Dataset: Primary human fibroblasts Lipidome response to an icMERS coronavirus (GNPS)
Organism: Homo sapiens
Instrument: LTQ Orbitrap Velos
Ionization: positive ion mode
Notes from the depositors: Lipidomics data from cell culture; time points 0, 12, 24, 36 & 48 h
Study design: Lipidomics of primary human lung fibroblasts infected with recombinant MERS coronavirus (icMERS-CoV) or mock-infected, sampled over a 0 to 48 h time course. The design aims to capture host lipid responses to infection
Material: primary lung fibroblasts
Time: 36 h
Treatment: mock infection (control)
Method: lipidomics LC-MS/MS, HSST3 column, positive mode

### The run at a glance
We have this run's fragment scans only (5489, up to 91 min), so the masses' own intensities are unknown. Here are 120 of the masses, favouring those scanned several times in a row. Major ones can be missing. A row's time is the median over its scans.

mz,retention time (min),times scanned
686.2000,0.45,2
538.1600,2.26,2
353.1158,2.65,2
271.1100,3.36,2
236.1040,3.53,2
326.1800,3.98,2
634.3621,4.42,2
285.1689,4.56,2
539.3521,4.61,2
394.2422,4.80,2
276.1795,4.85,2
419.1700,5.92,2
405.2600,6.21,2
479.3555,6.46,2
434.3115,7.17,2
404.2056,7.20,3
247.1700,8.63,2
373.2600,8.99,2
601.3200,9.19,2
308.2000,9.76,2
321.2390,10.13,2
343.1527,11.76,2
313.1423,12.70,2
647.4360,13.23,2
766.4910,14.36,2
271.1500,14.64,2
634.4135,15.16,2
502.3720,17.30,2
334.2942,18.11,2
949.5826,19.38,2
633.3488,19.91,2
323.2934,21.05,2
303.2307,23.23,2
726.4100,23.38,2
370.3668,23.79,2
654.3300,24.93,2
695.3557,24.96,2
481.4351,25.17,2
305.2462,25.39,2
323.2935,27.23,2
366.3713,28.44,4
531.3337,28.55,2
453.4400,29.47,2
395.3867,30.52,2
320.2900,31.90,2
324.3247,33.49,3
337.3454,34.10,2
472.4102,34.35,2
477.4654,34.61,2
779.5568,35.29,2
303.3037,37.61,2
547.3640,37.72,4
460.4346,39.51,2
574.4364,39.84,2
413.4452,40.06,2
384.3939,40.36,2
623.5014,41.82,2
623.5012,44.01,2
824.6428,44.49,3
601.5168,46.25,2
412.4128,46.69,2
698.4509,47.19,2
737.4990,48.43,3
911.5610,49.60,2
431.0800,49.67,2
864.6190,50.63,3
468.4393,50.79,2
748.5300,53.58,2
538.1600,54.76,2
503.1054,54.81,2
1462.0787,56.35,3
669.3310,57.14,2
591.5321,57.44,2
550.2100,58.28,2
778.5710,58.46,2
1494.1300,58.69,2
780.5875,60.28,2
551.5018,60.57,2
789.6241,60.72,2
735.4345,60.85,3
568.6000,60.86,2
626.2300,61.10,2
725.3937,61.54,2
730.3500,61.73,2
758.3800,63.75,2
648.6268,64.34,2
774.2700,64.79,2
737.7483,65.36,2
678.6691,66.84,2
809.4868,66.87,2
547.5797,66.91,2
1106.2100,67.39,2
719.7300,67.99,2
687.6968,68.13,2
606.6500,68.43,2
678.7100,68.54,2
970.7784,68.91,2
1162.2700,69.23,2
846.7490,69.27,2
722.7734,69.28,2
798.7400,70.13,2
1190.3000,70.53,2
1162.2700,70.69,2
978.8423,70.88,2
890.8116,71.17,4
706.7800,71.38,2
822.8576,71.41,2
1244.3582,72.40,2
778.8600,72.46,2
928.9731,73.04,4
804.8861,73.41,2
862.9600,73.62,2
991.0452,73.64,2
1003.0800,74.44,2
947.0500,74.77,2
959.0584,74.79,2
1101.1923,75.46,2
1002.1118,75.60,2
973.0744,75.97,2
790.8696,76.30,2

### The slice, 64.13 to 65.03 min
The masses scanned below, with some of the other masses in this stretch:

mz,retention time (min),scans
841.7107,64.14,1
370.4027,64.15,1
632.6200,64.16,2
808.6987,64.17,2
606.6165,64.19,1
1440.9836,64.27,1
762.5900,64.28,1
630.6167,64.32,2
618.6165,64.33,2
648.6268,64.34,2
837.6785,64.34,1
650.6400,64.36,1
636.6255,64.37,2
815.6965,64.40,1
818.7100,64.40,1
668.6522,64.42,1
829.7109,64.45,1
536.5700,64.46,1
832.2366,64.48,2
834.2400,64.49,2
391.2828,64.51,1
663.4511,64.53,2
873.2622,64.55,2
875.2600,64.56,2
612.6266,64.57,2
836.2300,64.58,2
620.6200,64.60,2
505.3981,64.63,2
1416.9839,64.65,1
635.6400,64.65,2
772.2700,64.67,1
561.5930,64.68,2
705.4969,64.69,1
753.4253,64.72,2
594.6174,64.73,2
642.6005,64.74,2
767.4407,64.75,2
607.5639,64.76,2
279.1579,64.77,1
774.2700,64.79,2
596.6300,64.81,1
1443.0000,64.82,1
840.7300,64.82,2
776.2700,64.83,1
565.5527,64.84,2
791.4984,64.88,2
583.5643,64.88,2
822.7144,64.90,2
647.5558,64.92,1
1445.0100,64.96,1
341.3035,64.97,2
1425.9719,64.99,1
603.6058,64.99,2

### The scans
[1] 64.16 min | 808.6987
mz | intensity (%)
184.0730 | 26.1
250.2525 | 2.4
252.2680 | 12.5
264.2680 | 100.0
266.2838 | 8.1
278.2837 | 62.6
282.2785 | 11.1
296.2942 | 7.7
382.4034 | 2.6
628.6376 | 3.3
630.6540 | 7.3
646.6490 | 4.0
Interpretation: Ion C49H94NO7+, likely [M+H-H2O]+ of C49H95NO8; structure open. Confidence 0.94.
Peaks: 646.6490 = C43H84NO2+; 630.6540 = C43H84NO+; 296.2942 = C19H38NO+; 282.2785 = C18H36NO+; 278.2837 = C19H36N+; 266.2838 = C18H36N+; 264.2680 = C18H34N+; 252.2680 = C17H34N+

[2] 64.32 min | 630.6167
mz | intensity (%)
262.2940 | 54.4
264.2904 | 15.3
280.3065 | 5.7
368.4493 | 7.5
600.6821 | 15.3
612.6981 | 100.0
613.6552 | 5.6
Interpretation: The ion is C42H80NO2+. A better scan would help confirm this. Some main peaks are unassigned, so the spectrum may be mixed.

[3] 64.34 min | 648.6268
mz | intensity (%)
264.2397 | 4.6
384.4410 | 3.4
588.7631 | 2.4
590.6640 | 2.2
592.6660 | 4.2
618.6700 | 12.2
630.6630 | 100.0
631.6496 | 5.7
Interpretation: The ion is C42H82NO3+. A better scan would help confirm this. Some main peaks are unassigned, so the spectrum may be mixed.

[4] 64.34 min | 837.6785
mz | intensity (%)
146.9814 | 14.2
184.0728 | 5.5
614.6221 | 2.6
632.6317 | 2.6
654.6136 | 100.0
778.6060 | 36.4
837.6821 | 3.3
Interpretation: Probably SM 42:1;O2, C47H95N2O6P, as [M+Na]+. Confidence 0.83.
Peaks: 837.6821 = C47H95N2NaO6P+ (precursor); 778.6060 = C44H86NNaO6P+ (loss of C3H9N); 146.9814 = C2H5NaO4P+

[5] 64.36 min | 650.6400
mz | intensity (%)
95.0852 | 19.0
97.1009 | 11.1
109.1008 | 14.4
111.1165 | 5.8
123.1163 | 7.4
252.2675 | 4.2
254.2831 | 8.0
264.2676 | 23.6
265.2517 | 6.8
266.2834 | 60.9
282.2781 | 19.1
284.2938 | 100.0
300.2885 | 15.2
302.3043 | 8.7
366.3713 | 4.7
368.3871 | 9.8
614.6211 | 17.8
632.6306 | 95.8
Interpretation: The ion is C42H84NO3+. Confidence 1.00. Likely class: Sphingolipids.
Peaks: 632.6306 = C42H82NO2+ (loss of H2O); 614.6211 = C42H80NO+ (loss of 2 H2O); 368.3871 = C24H50NO+; 366.3713 = C24H48NO+; 302.3043 = C18H40NO2+; 300.2885 = C18H38NO2+; 284.2938 = C18H38NO+; 282.2781 = C18H36NO+; 266.2834 = C18H36N+; 265.2517 = C18H33O+; 264.2676 = C18H34N+; 254.2831 = C17H36N+; 252.2675 = C17H34N+; 123.1163 = C9H15+; 111.1165 = C8H15+; 109.1008 = C8H13+; 97.1009 = C7H13+; 95.0852 = C7H11+

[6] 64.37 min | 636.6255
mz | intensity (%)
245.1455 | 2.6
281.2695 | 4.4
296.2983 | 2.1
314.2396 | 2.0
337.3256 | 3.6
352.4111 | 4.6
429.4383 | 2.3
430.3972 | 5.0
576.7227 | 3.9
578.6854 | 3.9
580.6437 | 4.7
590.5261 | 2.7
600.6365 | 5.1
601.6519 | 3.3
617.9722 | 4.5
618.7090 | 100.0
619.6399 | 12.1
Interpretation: The ion is C41H82NO3+. A better scan would help confirm this.

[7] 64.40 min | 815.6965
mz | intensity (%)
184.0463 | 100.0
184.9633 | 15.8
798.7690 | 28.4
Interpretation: Tentative composition C47H96N2O6P+.

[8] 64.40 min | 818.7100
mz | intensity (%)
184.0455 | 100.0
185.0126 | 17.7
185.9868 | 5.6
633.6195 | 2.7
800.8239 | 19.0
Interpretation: Tentative composition C46H97N3O6P+. A better scan would help confirm this.

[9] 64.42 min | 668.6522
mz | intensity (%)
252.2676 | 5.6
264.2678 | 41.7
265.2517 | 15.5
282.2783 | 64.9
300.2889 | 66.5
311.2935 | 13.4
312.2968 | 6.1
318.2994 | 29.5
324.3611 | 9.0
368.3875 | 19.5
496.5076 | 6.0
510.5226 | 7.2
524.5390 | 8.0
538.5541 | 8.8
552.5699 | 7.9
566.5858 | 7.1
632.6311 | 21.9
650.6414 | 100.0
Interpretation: A weak lead: Cer 42:0;O3, C42H85NO4, [M+H]+. Confidence 0.70.
Peaks: 650.6414 = C42H84NO3+ (loss of H2O); 632.6311 = C42H82NO2+ (loss of 2 H2O); 566.5858 = C37H76NO2+; 552.5699 = C36H74NO2+; 538.5541 = C35H72NO2+; 524.5390 = C34H70NO2+; 510.5226 = C33H68NO2+; 496.5076 = C32H66NO2+; 368.3875 = C24H50NO+; 324.3611 = C22H46N+; 318.2994 = C18H40NO3+; 311.2935 = C20H39O2+; 300.2889 = C18H38NO2+; 282.2783 = C18H36NO+; 265.2517 = C18H33O+; 264.2678 = C18H34N+; 252.2676 = C17H34N+

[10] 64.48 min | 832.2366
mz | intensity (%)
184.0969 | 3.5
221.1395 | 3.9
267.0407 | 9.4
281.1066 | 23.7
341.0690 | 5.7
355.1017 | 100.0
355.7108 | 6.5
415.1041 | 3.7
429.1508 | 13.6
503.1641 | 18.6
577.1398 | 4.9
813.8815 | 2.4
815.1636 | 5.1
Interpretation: Likely siloxane background ion. A better scan would help confirm this. Confidence 0.93.

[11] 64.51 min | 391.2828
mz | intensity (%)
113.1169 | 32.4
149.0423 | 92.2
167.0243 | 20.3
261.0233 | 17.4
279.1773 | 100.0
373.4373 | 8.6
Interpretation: Likely siloxane background ion. Confidence 0.95.

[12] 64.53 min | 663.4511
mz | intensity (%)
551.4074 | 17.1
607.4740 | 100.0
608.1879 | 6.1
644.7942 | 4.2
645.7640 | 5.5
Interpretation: The ion is C42H64O4P+. A better scan would help confirm this.

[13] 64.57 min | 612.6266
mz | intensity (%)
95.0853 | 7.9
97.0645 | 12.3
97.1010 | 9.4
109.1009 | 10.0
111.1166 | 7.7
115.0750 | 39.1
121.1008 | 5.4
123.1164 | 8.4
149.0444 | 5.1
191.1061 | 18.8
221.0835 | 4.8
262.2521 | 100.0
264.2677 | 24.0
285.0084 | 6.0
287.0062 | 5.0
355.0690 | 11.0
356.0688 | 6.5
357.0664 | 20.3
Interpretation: Low-mass fragments fit 123.1164 C9H15+, 121.1008 C9H13+, 111.1166 C8H15+, 109.1009 C8H13+, 97.1010 C7H13+, 95.0853 C7H11+. Ranked ion formulas (unconfirmed): C39H82NO3+ 0.17. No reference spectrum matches.

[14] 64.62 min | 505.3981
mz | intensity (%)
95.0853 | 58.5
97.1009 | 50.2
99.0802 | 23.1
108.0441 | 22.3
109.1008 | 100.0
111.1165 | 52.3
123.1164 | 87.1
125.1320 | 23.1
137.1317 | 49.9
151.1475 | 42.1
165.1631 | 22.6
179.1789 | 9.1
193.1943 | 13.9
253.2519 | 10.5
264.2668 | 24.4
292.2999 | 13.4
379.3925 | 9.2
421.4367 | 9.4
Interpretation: Ranked ion formulas (unconfirmed): C30H53N2O4+ 0.61. If right, neutral C30H52N2O4, [M+H]+. Under C30H53N2O4+: fragments: 379.3925 C26H51O+, 292.2999 C20H38N+, 264.2668 C18H34N+, 253.2519 C17H33O+, 193.1943 C14H25+, 179.1789 C13H23+, 165.1631 C12H21+, 151.1475 C11H19+, 137.1317 C10H17+, 125.1320 C9H17+, 123.1164 C9H15+, 111.1165 C8H15+, 109.1008 C8H13+, 108.0441 C6H6NO+, 99.0802 C6H11O+, 97.1009 C7H13+, 95.0853 C7H11+. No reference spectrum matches.

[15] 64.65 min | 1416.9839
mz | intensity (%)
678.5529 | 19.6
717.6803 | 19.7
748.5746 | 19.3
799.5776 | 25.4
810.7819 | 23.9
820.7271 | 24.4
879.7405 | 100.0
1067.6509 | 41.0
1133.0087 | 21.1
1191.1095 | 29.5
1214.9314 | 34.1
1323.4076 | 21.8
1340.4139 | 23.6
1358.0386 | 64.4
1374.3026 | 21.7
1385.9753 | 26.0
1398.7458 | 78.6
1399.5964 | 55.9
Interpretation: Tentative composition C77H144NO17P2+. Some main peaks are unassigned, so the spectrum may be mixed.

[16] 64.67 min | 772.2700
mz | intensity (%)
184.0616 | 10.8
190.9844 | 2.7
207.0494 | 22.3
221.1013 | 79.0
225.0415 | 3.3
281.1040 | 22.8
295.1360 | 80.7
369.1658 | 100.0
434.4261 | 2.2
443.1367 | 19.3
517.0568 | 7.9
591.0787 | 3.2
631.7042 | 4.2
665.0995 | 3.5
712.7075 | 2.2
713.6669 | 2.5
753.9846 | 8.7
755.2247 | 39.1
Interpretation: Likely siloxane background ion. A better scan would help confirm this. Confidence 0.93.

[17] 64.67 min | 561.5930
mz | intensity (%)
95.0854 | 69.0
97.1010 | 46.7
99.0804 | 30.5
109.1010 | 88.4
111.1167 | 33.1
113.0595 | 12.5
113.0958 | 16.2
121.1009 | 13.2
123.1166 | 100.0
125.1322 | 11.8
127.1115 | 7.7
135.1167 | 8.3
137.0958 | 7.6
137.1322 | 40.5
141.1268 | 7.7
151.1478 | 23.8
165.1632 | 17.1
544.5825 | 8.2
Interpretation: Low-mass fragments fit 165.1632 C12H21+, 151.1478 C11H19+, 137.1322 C10H17+, 135.1167 C10H15+, 125.1322 C9H17+, 123.1166 C9H15+, 121.1009 C9H13+, 111.1167 C8H15+, 109.1010 C8H13+, 97.1010 C7H13+, 95.0854 C7H11+. Ranked ion formulas (unconfirmed): C39H77O+ 0.43. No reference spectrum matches.

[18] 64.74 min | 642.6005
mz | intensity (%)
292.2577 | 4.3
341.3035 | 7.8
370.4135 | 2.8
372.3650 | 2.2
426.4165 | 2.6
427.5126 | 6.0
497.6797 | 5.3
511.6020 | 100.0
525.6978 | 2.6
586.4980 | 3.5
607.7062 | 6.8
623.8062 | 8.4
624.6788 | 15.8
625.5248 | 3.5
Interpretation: Tentative composition C39H80NO5+.

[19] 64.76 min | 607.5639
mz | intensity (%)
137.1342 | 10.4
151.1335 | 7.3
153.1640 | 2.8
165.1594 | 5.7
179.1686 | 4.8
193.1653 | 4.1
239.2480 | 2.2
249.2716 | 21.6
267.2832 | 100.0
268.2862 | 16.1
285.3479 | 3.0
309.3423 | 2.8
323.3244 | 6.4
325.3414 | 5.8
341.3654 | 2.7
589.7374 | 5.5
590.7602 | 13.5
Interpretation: The ion is C39H75O4+. A better scan would help confirm this.

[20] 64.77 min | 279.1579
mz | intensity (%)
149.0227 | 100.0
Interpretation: Tentatively Dibutyl phthalate, CCCCOC(=O)c1ccccc1C(=O)OCCCC or a related isomer (C16H22O4, [M+H]+). Confidence 0.52. Likely class: Benzene and substituted derivatives.
Peaks: 149.0227 = C8H5O3+

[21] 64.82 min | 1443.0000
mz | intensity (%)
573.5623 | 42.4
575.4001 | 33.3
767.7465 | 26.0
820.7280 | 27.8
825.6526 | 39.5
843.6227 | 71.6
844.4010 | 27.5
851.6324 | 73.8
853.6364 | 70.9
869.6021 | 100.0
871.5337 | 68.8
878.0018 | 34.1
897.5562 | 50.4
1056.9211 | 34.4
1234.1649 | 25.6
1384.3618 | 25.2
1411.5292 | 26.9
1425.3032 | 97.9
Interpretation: Tentative composition C79H146NO17P2+. Some main peaks are unassigned, so the spectrum may be mixed.

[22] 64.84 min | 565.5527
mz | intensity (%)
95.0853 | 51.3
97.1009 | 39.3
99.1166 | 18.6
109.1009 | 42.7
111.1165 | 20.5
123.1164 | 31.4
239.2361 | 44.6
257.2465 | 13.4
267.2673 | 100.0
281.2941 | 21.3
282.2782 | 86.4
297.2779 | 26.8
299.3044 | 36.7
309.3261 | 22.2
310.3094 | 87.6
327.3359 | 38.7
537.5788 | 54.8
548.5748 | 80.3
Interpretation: Low-mass fragments fit 123.1164 C9H15+, 111.1165 C8H15+, 109.1009 C8H13+, 99.1166 C7H15+, 97.1009 C7H13+, 95.0853 C7H11+. Formula: undetermined. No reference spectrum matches.

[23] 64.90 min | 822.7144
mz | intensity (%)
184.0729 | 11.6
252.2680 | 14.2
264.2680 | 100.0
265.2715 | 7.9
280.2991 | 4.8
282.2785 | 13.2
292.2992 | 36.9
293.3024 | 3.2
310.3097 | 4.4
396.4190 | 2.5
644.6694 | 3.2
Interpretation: A weak lead: HexCer 44:1;O2, C50H97NO8, [M+H-H2O]+. Confidence 0.51.
Peaks: 310.3097 = C20H40NO+; 292.2992 = C20H38N+; 282.2785 = C18H36NO+; 280.2991 = C19H38N+; 264.2680 = C18H34N+; 252.2680 = C17H34N+

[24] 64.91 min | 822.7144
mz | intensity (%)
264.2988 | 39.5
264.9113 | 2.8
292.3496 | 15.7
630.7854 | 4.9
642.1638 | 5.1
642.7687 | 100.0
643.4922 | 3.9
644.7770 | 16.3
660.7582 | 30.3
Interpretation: The ion is C50H96NO7+. A better scan would help confirm this. Some main peaks are unassigned, so the spectrum may be mixed.

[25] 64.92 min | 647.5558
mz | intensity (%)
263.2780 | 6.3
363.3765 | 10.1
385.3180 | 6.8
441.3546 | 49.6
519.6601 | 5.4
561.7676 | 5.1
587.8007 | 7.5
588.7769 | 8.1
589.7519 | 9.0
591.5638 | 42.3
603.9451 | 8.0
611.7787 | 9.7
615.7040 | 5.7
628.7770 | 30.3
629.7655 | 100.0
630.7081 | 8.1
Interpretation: Tentative composition C39H76NaO5+. This ion alone may not settle the call.

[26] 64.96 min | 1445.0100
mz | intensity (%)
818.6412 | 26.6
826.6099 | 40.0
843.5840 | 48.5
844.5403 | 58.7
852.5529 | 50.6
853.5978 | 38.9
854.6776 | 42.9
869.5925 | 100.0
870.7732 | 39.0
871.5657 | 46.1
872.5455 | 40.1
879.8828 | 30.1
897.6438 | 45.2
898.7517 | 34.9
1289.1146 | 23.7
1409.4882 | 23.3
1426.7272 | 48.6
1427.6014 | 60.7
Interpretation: Tentative composition C79H146NO17P2+. What was isolated is the M+2 isotope of that ion.

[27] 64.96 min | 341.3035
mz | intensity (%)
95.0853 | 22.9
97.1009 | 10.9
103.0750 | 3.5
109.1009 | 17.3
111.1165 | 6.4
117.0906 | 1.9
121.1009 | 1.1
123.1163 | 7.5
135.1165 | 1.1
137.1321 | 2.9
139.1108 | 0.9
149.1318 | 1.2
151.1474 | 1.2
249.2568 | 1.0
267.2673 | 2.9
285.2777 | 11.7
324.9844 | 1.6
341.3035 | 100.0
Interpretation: Probably MG 18:0, C21H42O4, as [M+H-H2O]+. Confidence 0.82.
Peaks: 341.3035 = C21H41O3+ (precursor); 285.2777 = C18H37O2+ (loss of C3H4O); 267.2673 = C18H35O+ (loss of C3H6O2); 249.2568 = C18H33+ (loss of C3H8O3); 151.1474 = C11H19+; 149.1318 = C11H17+; 139.1108 = C9H15O+; 137.1321 = C10H17+; 135.1165 = C10H15+; 123.1163 = C9H15+; 121.1009 = C9H13+; 117.0906 = C6H13O2+; 111.1165 = C8H15+; 109.1009 = C8H13+; 103.0750 = C5H11O2+; 97.1009 = C7H13+; 95.0853 = C7H11+

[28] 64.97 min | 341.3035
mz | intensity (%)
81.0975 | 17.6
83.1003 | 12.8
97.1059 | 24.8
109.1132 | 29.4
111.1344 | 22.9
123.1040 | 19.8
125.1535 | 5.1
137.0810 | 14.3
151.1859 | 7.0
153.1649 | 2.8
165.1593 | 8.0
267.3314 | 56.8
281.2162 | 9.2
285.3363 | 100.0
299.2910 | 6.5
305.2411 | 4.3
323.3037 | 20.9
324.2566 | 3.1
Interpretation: Tentative composition C21H41O3+. A better scan would help confirm this. Some main peaks are unassigned, so the spectrum may be mixed.

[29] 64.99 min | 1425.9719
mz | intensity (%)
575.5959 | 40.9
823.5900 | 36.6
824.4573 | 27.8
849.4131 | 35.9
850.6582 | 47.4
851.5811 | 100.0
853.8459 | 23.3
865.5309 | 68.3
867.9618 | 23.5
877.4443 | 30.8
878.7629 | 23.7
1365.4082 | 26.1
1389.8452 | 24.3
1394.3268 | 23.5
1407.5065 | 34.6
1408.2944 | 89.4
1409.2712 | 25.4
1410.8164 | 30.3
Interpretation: Tentative composition C79H143O17P2+. This ion alone may not settle the call. Some main peaks are unassigned, so the spectrum may be mixed.

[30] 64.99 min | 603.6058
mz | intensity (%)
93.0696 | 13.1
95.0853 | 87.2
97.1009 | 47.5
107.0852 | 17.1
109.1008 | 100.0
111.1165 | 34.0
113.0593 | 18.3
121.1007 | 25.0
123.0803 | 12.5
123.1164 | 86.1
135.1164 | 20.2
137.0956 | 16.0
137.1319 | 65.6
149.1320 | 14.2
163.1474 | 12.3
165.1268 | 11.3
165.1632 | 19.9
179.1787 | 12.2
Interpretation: Ranked ion formulas (unconfirmed): C41H79O2+ 0.79. Under C41H79O2+: assigned product ions: 179.1787 C13H23+, 165.1632 C12H21+, 165.1268 C11H17O+, 163.1474 C12H19+, 149.1320 C11H17+, 137.1319 C10H17+, 137.0956 C9H13O+, 135.1164 C10H15+, 123.1164 C9H15+, 123.0803 C8H11O+, 121.1007 C9H13+, 113.0593 C6H9O2+, 111.1165 C8H15+, 109.1008 C8H13+, 107.0852 C8H11+, 97.1009 C7H13+, 95.0853 C7H11+, 93.0696 C7H9+. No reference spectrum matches.

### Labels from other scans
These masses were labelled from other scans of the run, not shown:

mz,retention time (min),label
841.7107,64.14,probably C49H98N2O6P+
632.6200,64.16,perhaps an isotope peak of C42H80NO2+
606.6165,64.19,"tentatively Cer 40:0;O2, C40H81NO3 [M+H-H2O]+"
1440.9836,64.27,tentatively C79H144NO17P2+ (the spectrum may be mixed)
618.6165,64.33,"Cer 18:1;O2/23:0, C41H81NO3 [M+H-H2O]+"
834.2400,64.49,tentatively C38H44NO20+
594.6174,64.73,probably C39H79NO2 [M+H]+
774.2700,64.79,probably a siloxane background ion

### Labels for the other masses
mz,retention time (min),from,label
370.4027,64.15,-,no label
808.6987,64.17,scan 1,probably C49H95NO8 [M+H-H2O]+
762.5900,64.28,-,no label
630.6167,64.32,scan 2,probably C42H80NO2+ (the spectrum may be mixed)
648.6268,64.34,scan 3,probably C42H82NO3+ (the spectrum may be mixed)
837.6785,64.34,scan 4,"likely SM 42:1;O2, C47H95N2O6P [M+Na]+"
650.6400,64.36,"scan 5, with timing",probably [M+H-H2O]+ of the molecule that gives 668.6522 (tentatively Cer 42:0;O3)
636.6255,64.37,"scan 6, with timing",probably [M+H]+ of the molecule that gives 618.6165 (Cer 18:1;O2/23:0)
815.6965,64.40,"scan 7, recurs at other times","tentatively C47H96N2O6P+ (perhaps background, or a peak's tail)"
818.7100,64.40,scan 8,tentatively C46H97N3O6P+
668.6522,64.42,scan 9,"tentatively Cer 42:0;O3, C42H85NO4 [M+H]+"
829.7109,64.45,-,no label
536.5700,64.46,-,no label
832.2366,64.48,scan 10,probably a siloxane background ion
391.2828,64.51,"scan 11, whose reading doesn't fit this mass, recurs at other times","no label (perhaps background, or a peak's tail)"
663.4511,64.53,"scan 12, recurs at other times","probably C42H64O4P+ (perhaps background, or a peak's tail)"
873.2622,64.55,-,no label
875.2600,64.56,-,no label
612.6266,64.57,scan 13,no label
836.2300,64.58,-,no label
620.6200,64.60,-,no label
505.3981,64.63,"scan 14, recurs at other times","no label (perhaps background, or a peak's tail)"
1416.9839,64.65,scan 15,tentatively C77H144NO17P2+ (the spectrum may be mixed)
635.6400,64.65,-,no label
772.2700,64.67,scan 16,probably a siloxane background ion
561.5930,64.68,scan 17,no label
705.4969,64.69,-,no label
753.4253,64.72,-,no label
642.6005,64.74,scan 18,tentatively C39H80NO5+
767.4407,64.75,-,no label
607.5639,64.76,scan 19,probably C39H75O4+
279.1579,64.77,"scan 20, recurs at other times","tentatively Dibutyl phthalate or an isomer, C16H22O4 [M+H]+, usually a lab contaminant (perhaps background, or a peak's tail)"
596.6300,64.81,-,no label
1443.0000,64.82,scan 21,tentatively C79H146NO17P2+ (the spectrum may be mixed)
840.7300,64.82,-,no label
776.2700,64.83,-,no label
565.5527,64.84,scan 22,no label
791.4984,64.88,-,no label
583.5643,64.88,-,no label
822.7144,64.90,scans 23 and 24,"tentatively HexCer 44:1;O2, C50H97NO8 [M+H-H2O]+"
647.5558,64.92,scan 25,tentatively C39H76NaO5+
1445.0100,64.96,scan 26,perhaps an isotope peak of C79H146NO17P2+
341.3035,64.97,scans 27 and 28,"likely MG 18:0, C21H42O4 [M+H-H2O]+"
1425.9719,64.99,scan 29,tentatively C79H143O17P2+ (the spectrum may be mixed)
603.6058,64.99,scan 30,no label

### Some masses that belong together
- At 64.33 min, 2 masses probably come from one molecule, Cer 18:1;O2/23:0 (C41H81NO3): 618.6165 [M+H-H2O]+ and 636.6255 [M+H]+.
- At 64.42 min, 2 masses probably come from one molecule, tentatively Cer 42:0;O3 (C42H85NO4): 668.6522 [M+H]+ and 650.6400 [M+H-H2O]+.